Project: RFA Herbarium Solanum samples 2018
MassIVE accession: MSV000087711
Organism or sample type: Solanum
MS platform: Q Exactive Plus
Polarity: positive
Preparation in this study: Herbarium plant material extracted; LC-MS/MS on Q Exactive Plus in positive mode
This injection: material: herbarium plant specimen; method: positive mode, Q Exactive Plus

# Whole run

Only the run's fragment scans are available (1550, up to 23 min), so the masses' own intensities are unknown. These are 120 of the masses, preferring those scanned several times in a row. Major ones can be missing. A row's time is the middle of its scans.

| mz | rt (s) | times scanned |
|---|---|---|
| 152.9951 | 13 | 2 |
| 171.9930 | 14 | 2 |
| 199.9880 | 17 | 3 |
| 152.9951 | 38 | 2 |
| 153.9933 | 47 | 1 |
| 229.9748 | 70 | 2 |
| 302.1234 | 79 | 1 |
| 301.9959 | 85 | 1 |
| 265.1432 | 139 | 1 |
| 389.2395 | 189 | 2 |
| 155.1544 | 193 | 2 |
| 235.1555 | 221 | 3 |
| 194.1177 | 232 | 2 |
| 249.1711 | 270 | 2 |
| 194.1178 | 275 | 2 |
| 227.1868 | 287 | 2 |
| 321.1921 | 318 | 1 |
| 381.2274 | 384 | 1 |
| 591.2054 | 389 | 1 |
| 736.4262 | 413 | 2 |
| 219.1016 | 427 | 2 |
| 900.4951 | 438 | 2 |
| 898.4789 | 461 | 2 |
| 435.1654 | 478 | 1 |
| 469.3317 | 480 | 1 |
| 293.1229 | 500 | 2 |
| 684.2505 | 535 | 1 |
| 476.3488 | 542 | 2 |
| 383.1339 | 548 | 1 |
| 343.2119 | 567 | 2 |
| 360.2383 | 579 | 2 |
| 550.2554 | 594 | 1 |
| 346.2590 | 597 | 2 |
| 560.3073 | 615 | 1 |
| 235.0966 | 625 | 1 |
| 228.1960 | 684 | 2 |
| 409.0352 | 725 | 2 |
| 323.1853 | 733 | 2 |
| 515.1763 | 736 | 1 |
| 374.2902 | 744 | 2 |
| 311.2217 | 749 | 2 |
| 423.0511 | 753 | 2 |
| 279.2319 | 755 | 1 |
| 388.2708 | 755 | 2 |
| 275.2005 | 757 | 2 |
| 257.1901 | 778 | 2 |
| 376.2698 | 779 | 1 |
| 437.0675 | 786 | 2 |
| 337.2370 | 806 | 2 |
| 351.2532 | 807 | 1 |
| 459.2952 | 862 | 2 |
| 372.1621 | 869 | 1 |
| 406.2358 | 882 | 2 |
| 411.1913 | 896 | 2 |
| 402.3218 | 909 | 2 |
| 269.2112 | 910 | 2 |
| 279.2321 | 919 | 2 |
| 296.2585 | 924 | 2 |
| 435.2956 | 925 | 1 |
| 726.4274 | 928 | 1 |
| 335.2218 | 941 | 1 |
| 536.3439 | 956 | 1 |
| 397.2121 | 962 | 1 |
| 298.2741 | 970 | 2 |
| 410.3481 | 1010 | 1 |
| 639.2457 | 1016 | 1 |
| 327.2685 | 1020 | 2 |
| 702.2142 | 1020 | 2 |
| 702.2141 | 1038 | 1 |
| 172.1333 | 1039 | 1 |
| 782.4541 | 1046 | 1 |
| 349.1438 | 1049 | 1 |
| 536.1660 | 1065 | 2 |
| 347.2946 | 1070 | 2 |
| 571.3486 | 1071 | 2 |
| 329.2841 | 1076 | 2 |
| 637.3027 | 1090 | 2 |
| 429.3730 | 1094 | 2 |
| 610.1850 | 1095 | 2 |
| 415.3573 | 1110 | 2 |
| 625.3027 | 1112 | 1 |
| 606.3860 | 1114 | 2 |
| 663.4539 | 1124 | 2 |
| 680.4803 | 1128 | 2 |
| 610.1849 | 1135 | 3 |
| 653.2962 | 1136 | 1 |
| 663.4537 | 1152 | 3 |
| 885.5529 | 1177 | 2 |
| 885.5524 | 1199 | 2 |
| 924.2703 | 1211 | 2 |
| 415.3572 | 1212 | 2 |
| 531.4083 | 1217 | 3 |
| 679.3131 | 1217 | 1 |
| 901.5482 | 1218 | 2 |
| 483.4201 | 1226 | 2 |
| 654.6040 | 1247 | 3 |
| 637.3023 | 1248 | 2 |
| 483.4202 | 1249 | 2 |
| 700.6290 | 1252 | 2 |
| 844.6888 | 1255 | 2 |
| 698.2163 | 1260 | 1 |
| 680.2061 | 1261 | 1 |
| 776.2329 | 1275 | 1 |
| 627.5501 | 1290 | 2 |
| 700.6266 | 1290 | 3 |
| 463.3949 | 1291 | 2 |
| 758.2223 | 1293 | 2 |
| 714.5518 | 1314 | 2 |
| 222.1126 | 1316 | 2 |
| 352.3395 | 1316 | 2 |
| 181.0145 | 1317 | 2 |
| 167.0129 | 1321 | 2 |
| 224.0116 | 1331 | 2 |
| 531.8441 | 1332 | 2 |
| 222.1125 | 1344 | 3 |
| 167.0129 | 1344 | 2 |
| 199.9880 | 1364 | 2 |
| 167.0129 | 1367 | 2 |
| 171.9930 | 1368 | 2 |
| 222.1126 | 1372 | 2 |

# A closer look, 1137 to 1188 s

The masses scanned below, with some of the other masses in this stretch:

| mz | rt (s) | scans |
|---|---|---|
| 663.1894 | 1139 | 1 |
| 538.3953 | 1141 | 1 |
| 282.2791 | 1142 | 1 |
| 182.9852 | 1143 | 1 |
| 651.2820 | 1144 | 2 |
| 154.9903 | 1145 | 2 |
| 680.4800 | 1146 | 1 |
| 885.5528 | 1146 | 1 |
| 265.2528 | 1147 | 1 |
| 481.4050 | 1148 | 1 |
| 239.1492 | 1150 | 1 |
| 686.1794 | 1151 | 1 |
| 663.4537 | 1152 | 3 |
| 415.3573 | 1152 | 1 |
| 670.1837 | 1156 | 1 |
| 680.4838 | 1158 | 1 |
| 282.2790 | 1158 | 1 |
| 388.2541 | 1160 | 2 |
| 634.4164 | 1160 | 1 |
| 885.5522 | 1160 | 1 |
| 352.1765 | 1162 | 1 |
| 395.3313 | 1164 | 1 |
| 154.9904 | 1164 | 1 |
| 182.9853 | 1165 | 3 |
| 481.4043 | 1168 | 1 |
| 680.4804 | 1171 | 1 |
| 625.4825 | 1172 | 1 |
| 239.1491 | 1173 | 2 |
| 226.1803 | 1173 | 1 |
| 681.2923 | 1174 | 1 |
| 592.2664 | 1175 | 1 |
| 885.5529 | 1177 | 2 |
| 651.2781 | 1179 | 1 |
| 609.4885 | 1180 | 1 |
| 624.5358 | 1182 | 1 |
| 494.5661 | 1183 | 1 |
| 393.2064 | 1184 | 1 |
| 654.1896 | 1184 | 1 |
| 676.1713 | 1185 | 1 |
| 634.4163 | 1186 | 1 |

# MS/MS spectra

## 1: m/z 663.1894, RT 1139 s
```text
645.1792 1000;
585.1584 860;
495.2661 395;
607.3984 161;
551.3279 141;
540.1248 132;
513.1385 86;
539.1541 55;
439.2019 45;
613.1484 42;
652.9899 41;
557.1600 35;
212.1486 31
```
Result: Level 4: C32H37BrF2N2O6 | [M+H]+.
Assigned peaks: 645.1792 = C32H36BrF2N2O5+ (H2O lost); 585.1584 = C29H34BrN2O6+ (C3H4F2 lost); 540.1248 = C27H29BrN2O5+•

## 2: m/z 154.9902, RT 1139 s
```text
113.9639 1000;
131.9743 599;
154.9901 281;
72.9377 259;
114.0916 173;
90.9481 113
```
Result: Likely inorganic or metal-containing ion.

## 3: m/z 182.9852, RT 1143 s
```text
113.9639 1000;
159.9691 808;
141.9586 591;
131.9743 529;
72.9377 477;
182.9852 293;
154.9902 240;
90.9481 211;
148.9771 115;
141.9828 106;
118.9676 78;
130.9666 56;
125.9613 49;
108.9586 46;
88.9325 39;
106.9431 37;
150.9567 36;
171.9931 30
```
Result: Likely inorganic or metal-containing ion.

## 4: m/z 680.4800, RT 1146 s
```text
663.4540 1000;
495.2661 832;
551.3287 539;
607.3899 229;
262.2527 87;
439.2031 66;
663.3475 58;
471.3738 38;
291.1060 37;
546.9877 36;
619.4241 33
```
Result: Likely Tris(2,4-di-tert-butylphenyl)phosphate, CC(C)(C)c1ccc(OP(=O)(Oc2ccc(C(C)(C)C)cc2C(C)(C)C)Oc2ccc(C(C)(C)C)cc2C(C)(C)C)c(C(C)(C)C)c1 (C42H63O4P, [M+NH4]+). Class: Organic phosphoric acids and derivatives.
Assigned peaks: 663.4540 = C42H64O4P+ (NH3 lost); 607.3899 = C38H56O4P+ (C4H11N lost); 551.3287 = C34H48O4P+ (C8H19N lost); 495.2661 = C30H40O4P+ (C12H27N lost); 439.2031 = C26H32O4P+; 262.2527 = C18H32N+
Possible structures for C42H63O4P [M+NH4]+ (probability): 72% Tris(2,4-di-tert-butylphenyl)phosphate, CC(C)(C)c1ccc(OP(=O)(Oc2ccc(C(C)(C)C)cc2C(C)(C)C)Oc2ccc(C(C)(C)C)cc2C(C)(C)C)c(C(C)(C)C)c1; 4% tris(3,5-ditert-butylphenyl) phosphate, CC(C)(C)c1cc(OP(=O)(Oc2cc(C(C)(C)C)cc(C(C)(C)C)c2)Oc2cc(C(C)(C)C)cc(C(C)(C)C)c2)cc(C(C)(C)C)c1; 24% none of these

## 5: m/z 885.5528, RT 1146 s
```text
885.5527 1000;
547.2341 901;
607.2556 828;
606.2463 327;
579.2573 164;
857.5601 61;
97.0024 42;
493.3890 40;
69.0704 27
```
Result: [M+H]+ of C55H72N4O6; a weak lead is Pheophytin-b, C=Cc1c(C)c2cc3nc(c4c5[nH]c(cc6nc(cc1[nH]2)C(C=O)=C6CC)c(C)c5C(=O)C4C(=O)OC)C(CCC(=O)OCC=C(C)CCCC(C)CCCC(C)CCCC(C)C)C3C or something close to it. Class: Tetrapyrroles and derivatives.
Assigned peaks: 885.5527 = precursor; 857.5601 = C54H73N4O5+ (CO lost); 607.2556 = C35H35N4O6+; 606.2463 = C35H34N4O6+•; 547.2341 = C33H31N4O4+; 97.0024 = C3HN2O2+

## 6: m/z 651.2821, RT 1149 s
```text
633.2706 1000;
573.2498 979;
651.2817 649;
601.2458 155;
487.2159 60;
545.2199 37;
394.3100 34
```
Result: Likely formula C37H38N4O7 ([M+H]+, ion C37H39N4O7+). Class: Tetrapyrroles and derivatives.
Assigned peaks: 651.2817 = precursor; 633.2706 = C37H37N4O6+ (H2O lost); 601.2458 = C36H33N4O5+; 573.2498 = C35H33N4O4+ (C2H6O3 lost); 487.2159 = C36H27N2+

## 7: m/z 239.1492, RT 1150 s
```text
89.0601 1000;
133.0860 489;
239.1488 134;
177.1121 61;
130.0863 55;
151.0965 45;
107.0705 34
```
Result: Likely pentaethylene glycol, OCCOCCOCCOCCOCCO (C10H22O6, [M+H]+).
Assigned peaks: 239.1488 = precursor; 177.1121 = C8H17O4+ (C2H6O2 lost); 151.0965 = C6H15O4+ (C4H8O2 lost); 133.0860 = C6H13O3+ (C4H10O3 lost); 89.0601 = C4H9O2+ (C6H14O4 lost)
Possible structures for C10H22O6 [M+H]+ (probability): 90% pentaethylene glycol, OCCOCCOCCOCCOCCO; 10% none of these

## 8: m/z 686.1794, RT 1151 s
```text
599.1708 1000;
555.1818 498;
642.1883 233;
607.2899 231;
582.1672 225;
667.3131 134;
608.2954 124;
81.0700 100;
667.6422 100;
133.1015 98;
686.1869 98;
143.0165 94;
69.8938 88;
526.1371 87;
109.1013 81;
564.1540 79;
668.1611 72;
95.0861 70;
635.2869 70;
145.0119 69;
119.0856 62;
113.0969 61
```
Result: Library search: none. Formula: undetermined. Losses from the precursor: CO2 to 642.1883. Fragments with one fitting formula: 133.1015 C10H13+, 119.0856 C9H11+, 109.1013 C8H13+, 95.0861 C7H11+, 81.0700 C6H9+.

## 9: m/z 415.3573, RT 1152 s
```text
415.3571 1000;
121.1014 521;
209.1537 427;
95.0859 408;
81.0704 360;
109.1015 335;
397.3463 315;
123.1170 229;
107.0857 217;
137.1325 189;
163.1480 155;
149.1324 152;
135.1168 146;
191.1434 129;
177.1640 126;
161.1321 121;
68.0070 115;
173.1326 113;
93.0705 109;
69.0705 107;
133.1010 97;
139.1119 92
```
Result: Composition C28H47O2+; not identified further.
Assigned peaks: 415.3571 = precursor; 397.3463 = C28H45O+ (H2O lost); 209.1537 = C13H21O2+; 191.1434 = C13H19O+; 177.1640 = C13H21+; 173.1326 = C13H17+; 163.1480 = C12H19+; 161.1321 = C12H17+; 149.1324 = C11H17+; 139.1119 = C9H15O+; 137.1325 = C10H17+; 135.1168 = C10H15+; 133.1010 = C10H13+; 123.1170 = C9H15+; 121.1014 = C9H13+; 109.1015 = C8H13+; 107.0857 = C8H11+; 95.0859 = C7H11+; 93.0705 = C7H9+; 81.0704 = C6H9+; 69.0705 = C5H9+

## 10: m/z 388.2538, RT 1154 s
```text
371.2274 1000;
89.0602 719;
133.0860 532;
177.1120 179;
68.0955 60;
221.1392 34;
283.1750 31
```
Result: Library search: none. Formula: undetermined. Losses from the precursor: NH3 to 371.2274. Fragments with one fitting formula: 133.0860 C6H13O3+, 89.0602 C4H9O2+. Commonly read as 133.0860 (polyethylene glycol unit), 89.0602 (polyethylene glycol unit), though other structures fit.

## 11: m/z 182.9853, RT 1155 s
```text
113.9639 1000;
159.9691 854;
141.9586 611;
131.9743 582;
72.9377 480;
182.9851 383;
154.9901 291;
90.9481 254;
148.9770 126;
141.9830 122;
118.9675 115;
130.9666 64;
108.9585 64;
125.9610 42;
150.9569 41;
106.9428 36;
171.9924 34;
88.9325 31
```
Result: Likely inorganic or metal-containing ion.

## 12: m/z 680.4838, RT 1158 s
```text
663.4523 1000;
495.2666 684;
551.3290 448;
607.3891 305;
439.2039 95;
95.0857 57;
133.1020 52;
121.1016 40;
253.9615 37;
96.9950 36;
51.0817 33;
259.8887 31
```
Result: Likely Tris(2,4-di-tert-butylphenyl)phosphate, CC(C)(C)c1ccc(OP(=O)(Oc2ccc(C(C)(C)C)cc2C(C)(C)C)Oc2ccc(C(C)(C)C)cc2C(C)(C)C)c(C(C)(C)C)c1 (C42H63O4P, [M+NH4]+). Class: Organic phosphoric acids and derivatives.
Assigned peaks: 663.4523 = C42H64O4P+ (NH3 lost); 551.3290 = C34H48O4P+ (C8H19N lost); 495.2666 = C30H40O4P+ (C12H27N lost); 439.2039 = C26H32O4P+; 133.1020 = C10H13+; 121.1016 = C9H13+; 95.0857 = C7H11+
Possible structures for C42H63O4P [M+NH4]+ (probability): 72% Tris(2,4-di-tert-butylphenyl)phosphate, CC(C)(C)c1ccc(OP(=O)(Oc2ccc(C(C)(C)C)cc2C(C)(C)C)Oc2ccc(C(C)(C)C)cc2C(C)(C)C)c(C(C)(C)C)c1; 4% tris(3,5-ditert-butylphenyl) phosphate, CC(C)(C)c1cc(OP(=O)(Oc2cc(C(C)(C)C)cc(C(C)(C)C)c2)Oc2cc(C(C)(C)C)cc(C(C)(C)C)c2)cc(C(C)(C)C)c1; 24% none of these

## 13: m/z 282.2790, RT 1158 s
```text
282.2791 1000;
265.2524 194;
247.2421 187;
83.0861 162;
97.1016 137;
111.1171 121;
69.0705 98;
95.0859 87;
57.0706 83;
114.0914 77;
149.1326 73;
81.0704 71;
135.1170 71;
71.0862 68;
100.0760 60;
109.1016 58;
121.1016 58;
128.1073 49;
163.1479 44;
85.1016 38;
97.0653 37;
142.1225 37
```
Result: Tentatively the lipid FA 18:1 amide (C18H35NO, [M+H]+).
Assigned peaks: 282.2791 = precursor; 265.2524 = C18H33O+ (NH3 lost); 247.2421 = C18H31+ (H2O + NH3 lost); 149.1326 = C11H17+; 142.1225 = C8H16NO+ (C10H20 lost); 135.1170 = C10H15+; 128.1073 = C7H14NO+ (C11H22 lost); 121.1016 = C9H13+; 114.0914 = C6H12NO+ (C12H24 lost); 111.1171 = C8H15+ (C10H21NO lost); 109.1016 = C8H13+ (C10H23NO lost); 100.0760 = C5H10NO+ (C13H26 lost); 97.1016 = C7H13+ (C11H23NO lost); 97.0653 = C6H9O+ (C12H27N lost); 95.0859 = C7H11+ (C11H25NO lost); 85.1016 = C6H13+ (C12H23NO lost); 83.0861 = C6H11+ (C12H25NO lost); 81.0704 = C6H9+; 71.0862 = C5H11+; 69.0705 = C5H9+; 57.0706 = C4H9+

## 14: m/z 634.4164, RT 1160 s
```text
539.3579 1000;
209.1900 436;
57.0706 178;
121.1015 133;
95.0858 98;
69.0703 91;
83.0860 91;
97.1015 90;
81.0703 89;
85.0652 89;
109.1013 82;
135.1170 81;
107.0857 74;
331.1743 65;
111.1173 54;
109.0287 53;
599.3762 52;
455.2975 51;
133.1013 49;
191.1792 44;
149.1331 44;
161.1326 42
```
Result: Likely formula C32H56O11 ([M+NH4]+, ion C32H60NO11+).
Assigned peaks: 539.3579 = C30H51O8+; 209.1900 = C14H25O+; 191.1792 = C14H23+; 161.1326 = C12H17+; 149.1331 = C11H17+; 135.1170 = C10H15+; 133.1013 = C10H13+; 121.1015 = C9H13+; 111.1173 = C8H15+; 109.1013 = C8H13+; 109.0287 = C6H5O2+; 107.0857 = C8H11+; 97.1015 = C7H13+; 95.0858 = C7H11+; 85.0652 = C5H9O+; 83.0860 = C6H11+; 81.0703 = C6H9+; 69.0703 = C5H9+; 57.0706 = C4H9+

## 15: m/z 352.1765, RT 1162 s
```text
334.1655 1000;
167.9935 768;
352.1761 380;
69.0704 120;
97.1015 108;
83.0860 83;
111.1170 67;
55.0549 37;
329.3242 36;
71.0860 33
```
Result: Likely formula C19H29NOS2 ([M+H]+, ion C19H30NOS2+). Class: Benzothiazoles.
Assigned peaks: 352.1761 = precursor; 334.1655 = C19H28NS2+ (H2O lost); 167.9935 = C7H6NS2+ (C12H24O lost); 111.1170 = C8H15+; 97.1015 = C7H13+; 83.0860 = C6H11+; 69.0704 = C5H9+
Possible structures for C19H29NOS2 [M+H]+ (probability): 47% 1-(1,3-benzothiazol-2-ylsulfanyl)dodecan-2-ol, CCCCCCCCCCC(O)CSc1nc2ccccc2s1; 3% CCCCCCCCCC(C)(O)CSc1nc2ccccc2s1 (in silico); 50% none of these

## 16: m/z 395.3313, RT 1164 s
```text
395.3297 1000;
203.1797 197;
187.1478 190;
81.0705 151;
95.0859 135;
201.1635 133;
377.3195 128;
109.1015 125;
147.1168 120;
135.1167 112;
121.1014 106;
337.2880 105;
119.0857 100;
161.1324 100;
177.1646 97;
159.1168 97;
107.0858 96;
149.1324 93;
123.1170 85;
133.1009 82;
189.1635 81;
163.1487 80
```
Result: Composition C28H43O+; not identified further.
Assigned peaks: 395.3297 = precursor; 377.3195 = C28H41+ (H2O lost); 203.1797 = C15H23+ (C13H20O lost); 201.1635 = C15H21+ (C13H22O lost); 189.1635 = C14H21+; 187.1478 = C14H19+; 177.1646 = C13H21+; 163.1487 = C12H19+; 161.1324 = C12H17+; 159.1168 = C12H15+; 149.1324 = C11H17+; 147.1168 = C11H15+; 135.1167 = C10H15+; 133.1009 = C10H13+; 123.1170 = C9H15+; 121.1014 = C9H13+; 119.0857 = C9H11+; 109.1015 = C8H13+; 107.0858 = C8H11+; 95.0859 = C7H11+; 81.0705 = C6H9+

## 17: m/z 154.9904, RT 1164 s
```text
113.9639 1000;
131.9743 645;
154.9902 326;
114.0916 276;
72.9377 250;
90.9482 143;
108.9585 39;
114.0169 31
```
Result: Likely inorganic or metal-containing ion.

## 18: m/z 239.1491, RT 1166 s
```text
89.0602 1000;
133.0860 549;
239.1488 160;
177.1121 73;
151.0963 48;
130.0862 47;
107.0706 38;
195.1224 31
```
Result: Likely pentaethylene glycol, OCCOCCOCCOCCOCCO (C10H22O6, [M+H]+).
Assigned peaks: 239.1488 = precursor; 177.1121 = C8H17O4+ (C2H6O2 lost); 151.0963 = C6H15O4+ (C4H8O2 lost); 133.0860 = C6H13O3+ (C4H10O3 lost); 89.0602 = C4H9O2+ (C6H14O4 lost)
Possible structures for C10H22O6 [M+H]+ (probability): 90% pentaethylene glycol, OCCOCCOCCOCCOCCO; 10% none of these

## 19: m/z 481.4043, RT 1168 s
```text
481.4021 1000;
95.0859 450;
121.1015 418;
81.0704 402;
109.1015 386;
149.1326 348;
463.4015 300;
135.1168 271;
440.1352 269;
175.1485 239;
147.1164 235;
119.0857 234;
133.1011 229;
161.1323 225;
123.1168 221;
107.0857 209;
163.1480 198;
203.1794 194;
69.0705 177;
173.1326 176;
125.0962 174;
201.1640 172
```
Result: Composition C33H53O2+; not identified further. Class: Prenol lipids.
Assigned peaks: 481.4021 = precursor; 203.1794 = C15H23+; 201.1640 = C15H21+; 175.1485 = C13H19+; 173.1326 = C13H17+; 163.1480 = C12H19+; 161.1323 = C12H17+; 149.1326 = C11H17+; 147.1164 = C11H15+; 135.1168 = C10H15+; 133.1011 = C10H13+; 125.0962 = C8H13O+; 123.1168 = C9H15+; 121.1015 = C9H13+; 119.0857 = C9H11+; 109.1015 = C8H13+; 107.0857 = C8H11+; 95.0859 = C7H11+; 81.0704 = C6H9+; 69.0705 = C5H9+

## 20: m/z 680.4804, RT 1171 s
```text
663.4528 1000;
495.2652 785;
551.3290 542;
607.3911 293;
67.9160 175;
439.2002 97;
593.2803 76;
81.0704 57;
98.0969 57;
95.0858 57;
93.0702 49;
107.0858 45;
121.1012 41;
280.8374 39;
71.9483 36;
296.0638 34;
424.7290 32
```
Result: Likely Tris(2,4-di-tert-butylphenyl)phosphate, CC(C)(C)c1ccc(OP(=O)(Oc2ccc(C(C)(C)C)cc2C(C)(C)C)Oc2ccc(C(C)(C)C)cc2C(C)(C)C)c(C(C)(C)C)c1 (C42H63O4P, [M+NH4]+).
Assigned peaks: 663.4528 = C42H64O4P+ (NH3 lost); 607.3911 = C38H56O4P+ (C4H11N lost); 551.3290 = C34H48O4P+ (C8H19N lost); 495.2652 = C30H40O4P+ (C12H27N lost); 121.1012 = C9H13+; 107.0858 = C8H11+; 95.0858 = C7H11+; 93.0702 = C7H9+; 81.0704 = C6H9+
Possible structures for C42H63O4P [M+NH4]+ (probability): 71% Tris(2,4-di-tert-butylphenyl)phosphate, CC(C)(C)c1ccc(OP(=O)(Oc2ccc(C(C)(C)C)cc2C(C)(C)C)Oc2ccc(C(C)(C)C)cc2C(C)(C)C)c(C(C)(C)C)c1; 4% tris(3,5-ditert-butylphenyl) phosphate, CC(C)(C)c1cc(OP(=O)(Oc2cc(C(C)(C)C)cc(C(C)(C)C)c2)Oc2cc(C(C)(C)C)cc(C(C)(C)C)c2)cc(C(C)(C)C)c1; 25% none of these

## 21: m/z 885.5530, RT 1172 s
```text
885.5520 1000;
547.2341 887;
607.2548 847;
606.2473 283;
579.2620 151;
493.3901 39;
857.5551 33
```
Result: [M+H]+ of C55H72N4O6; a weak lead is Pheophytin-b, C=Cc1c(C)c2cc3nc(c4c5[nH]c(cc6nc(cc1[nH]2)C(C=O)=C6CC)c(C)c5C(=O)C4C(=O)OC)C(CCC(=O)OCC=C(C)CCCC(C)CCCC(C)CCCC(C)C)C3C or something close to it. Class: Tetrapyrroles and derivatives.
Assigned peaks: 885.5520 = precursor; 607.2548 = C35H35N4O6+; 606.2473 = C35H34N4O6+•; 547.2341 = C33H31N4O4+

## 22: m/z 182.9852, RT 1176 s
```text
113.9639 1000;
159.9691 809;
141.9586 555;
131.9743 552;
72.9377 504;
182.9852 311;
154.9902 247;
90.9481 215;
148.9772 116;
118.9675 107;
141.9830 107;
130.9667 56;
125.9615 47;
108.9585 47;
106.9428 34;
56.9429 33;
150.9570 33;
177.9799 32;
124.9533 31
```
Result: Likely inorganic or metal-containing ion.

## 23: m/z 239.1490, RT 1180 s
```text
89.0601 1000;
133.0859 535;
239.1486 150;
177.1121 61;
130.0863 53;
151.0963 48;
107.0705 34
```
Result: Likely pentaethylene glycol, OCCOCCOCCOCCOCCO (C10H22O6, [M+H]+).
Assigned peaks: 239.1486 = precursor; 177.1121 = C8H17O4+ (C2H6O2 lost); 151.0963 = C6H15O4+ (C4H8O2 lost); 133.0859 = C6H13O3+ (C4H10O3 lost); 89.0601 = C4H9O2+ (C6H14O4 lost)
Possible structures for C10H22O6 [M+H]+ (probability): 90% pentaethylene glycol, OCCOCCOCCOCCOCCO; 10% none of these

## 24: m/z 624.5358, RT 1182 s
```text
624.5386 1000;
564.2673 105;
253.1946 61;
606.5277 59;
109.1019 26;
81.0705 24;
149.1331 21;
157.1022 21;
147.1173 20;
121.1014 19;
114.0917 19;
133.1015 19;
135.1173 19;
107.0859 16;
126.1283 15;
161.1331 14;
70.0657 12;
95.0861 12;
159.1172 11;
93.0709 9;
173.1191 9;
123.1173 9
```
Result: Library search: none. Formula: undetermined. Fragments with one fitting formula: 161.1331 C12H17+, 159.1172 C12H15+, 149.1331 C11H17+, 147.1173 C11H15+, 135.1173 C10H15+, 133.1015 C10H13+, 123.1173 C9H15+, 121.1014 C9H13+, 114.0917 C6H12NO+, 107.0859 C8H11+.

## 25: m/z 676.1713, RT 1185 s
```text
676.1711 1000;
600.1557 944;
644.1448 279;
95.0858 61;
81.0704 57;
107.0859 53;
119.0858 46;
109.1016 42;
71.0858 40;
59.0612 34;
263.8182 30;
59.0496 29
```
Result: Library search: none. Ranked ion formulas (unconfirmed): C27H34NO19+, score 0.35. Losses from the precursor: CH4O to 644.1448. Fragments with one fitting formula: 107.0859 C8H11+, 95.0858 C7H11+, 81.0704 C6H9+.

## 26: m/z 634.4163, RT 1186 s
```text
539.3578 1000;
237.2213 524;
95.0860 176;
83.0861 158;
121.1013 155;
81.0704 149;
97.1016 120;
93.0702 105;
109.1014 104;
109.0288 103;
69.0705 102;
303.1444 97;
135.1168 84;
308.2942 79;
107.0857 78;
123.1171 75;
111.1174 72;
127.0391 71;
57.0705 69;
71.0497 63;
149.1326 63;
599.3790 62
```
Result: Likely formula C32H56O11 ([M+NH4]+, ion C32H60NO11+).
Assigned peaks: 599.3790 = C32H55O10+ (H2O + NH3 lost); 539.3578 = C30H51O8+; 308.2942 = C20H38NO+; 303.1444 = C14H23O7+; 237.2213 = C16H29O+; 149.1326 = C11H17+; 135.1168 = C10H15+; 127.0391 = C6H7O3+; 123.1171 = C9H15+; 121.1013 = C9H13+; 111.1174 = C8H15+; 109.1014 = C8H13+; 109.0288 = C6H5O2+; 107.0857 = C8H11+; 97.1016 = C7H13+; 95.0860 = C7H11+; 93.0702 = C7H9+; 83.0861 = C6H11+; 81.0704 = C6H9+; 71.0497 = C4H7O+; 69.0705 = C5H9+; 57.0705 = C4H9+

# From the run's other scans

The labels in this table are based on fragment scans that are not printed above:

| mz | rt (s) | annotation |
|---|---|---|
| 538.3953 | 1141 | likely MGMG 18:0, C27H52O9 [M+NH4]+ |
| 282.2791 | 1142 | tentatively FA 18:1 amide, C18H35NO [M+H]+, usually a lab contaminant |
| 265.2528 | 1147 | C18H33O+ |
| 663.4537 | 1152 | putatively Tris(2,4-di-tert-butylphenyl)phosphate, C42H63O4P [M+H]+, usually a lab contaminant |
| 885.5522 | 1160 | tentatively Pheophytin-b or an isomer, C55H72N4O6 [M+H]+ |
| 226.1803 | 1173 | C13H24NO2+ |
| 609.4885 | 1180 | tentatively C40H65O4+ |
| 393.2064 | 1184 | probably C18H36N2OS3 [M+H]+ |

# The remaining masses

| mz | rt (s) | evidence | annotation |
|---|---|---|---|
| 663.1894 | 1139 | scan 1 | probably C32H37BrF2N2O6 [M+H]+ |
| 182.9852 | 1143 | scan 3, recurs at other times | probably an inorganic or metal-containing ion (perhaps background, or a peak's tail) |
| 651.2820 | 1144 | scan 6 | probably C37H38N4O7 [M+H]+ |
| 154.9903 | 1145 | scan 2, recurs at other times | probably an inorganic or metal-containing ion (perhaps background, or a peak's tail) |
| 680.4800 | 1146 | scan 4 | likely Tris(2,4-di-tert-butylphenyl)phosphate, C42H63O4P [M+NH4]+, usually a lab contaminant |
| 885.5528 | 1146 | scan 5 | tentatively Pheophytin-b or an isomer, C55H72N4O6 [M+H]+ |
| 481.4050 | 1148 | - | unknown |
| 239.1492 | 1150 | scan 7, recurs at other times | likely pentaethylene glycol, C10H22O6 [M+H]+, usually a lab contaminant (perhaps background, or a peak's tail) |
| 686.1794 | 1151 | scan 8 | unknown |
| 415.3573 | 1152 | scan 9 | C28H47O2+ |
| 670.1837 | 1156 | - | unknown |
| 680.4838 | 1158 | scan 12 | likely Tris(2,4-di-tert-butylphenyl)phosphate, C42H63O4P [M+NH4]+, usually a lab contaminant |
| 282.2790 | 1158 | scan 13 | tentatively FA 18:1 amide, C18H35NO [M+H]+, usually a lab contaminant |
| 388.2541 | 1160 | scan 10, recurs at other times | unknown (perhaps background, or a peak's tail) |
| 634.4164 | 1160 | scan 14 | probably C32H56O11 [M+NH4]+ |
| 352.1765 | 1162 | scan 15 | probably C19H29NOS2 [M+H]+ |
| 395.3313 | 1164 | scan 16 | C28H43O+ |
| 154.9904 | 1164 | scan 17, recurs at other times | probably an inorganic or metal-containing ion (perhaps background, or a peak's tail) |
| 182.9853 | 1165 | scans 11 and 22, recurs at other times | probably an inorganic or metal-containing ion (perhaps background, or a peak's tail) |
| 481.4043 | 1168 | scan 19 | C33H53O2+ |
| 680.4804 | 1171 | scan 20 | likely Tris(2,4-di-tert-butylphenyl)phosphate, C42H63O4P [M+NH4]+, usually a lab contaminant |
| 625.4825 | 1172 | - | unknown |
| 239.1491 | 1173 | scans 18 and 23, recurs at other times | likely pentaethylene glycol, C10H22O6 [M+H]+, usually a lab contaminant (perhaps background, or a peak's tail) |
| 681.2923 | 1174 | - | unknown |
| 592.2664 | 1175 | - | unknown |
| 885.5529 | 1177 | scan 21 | tentatively Pheophytin-b or an isomer, C55H72N4O6 [M+H]+ |
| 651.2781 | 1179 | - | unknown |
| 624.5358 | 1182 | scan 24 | unknown |
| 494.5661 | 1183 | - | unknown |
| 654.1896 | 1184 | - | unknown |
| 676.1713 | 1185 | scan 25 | unknown |
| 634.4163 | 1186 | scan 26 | probably C32H56O11 [M+NH4]+ |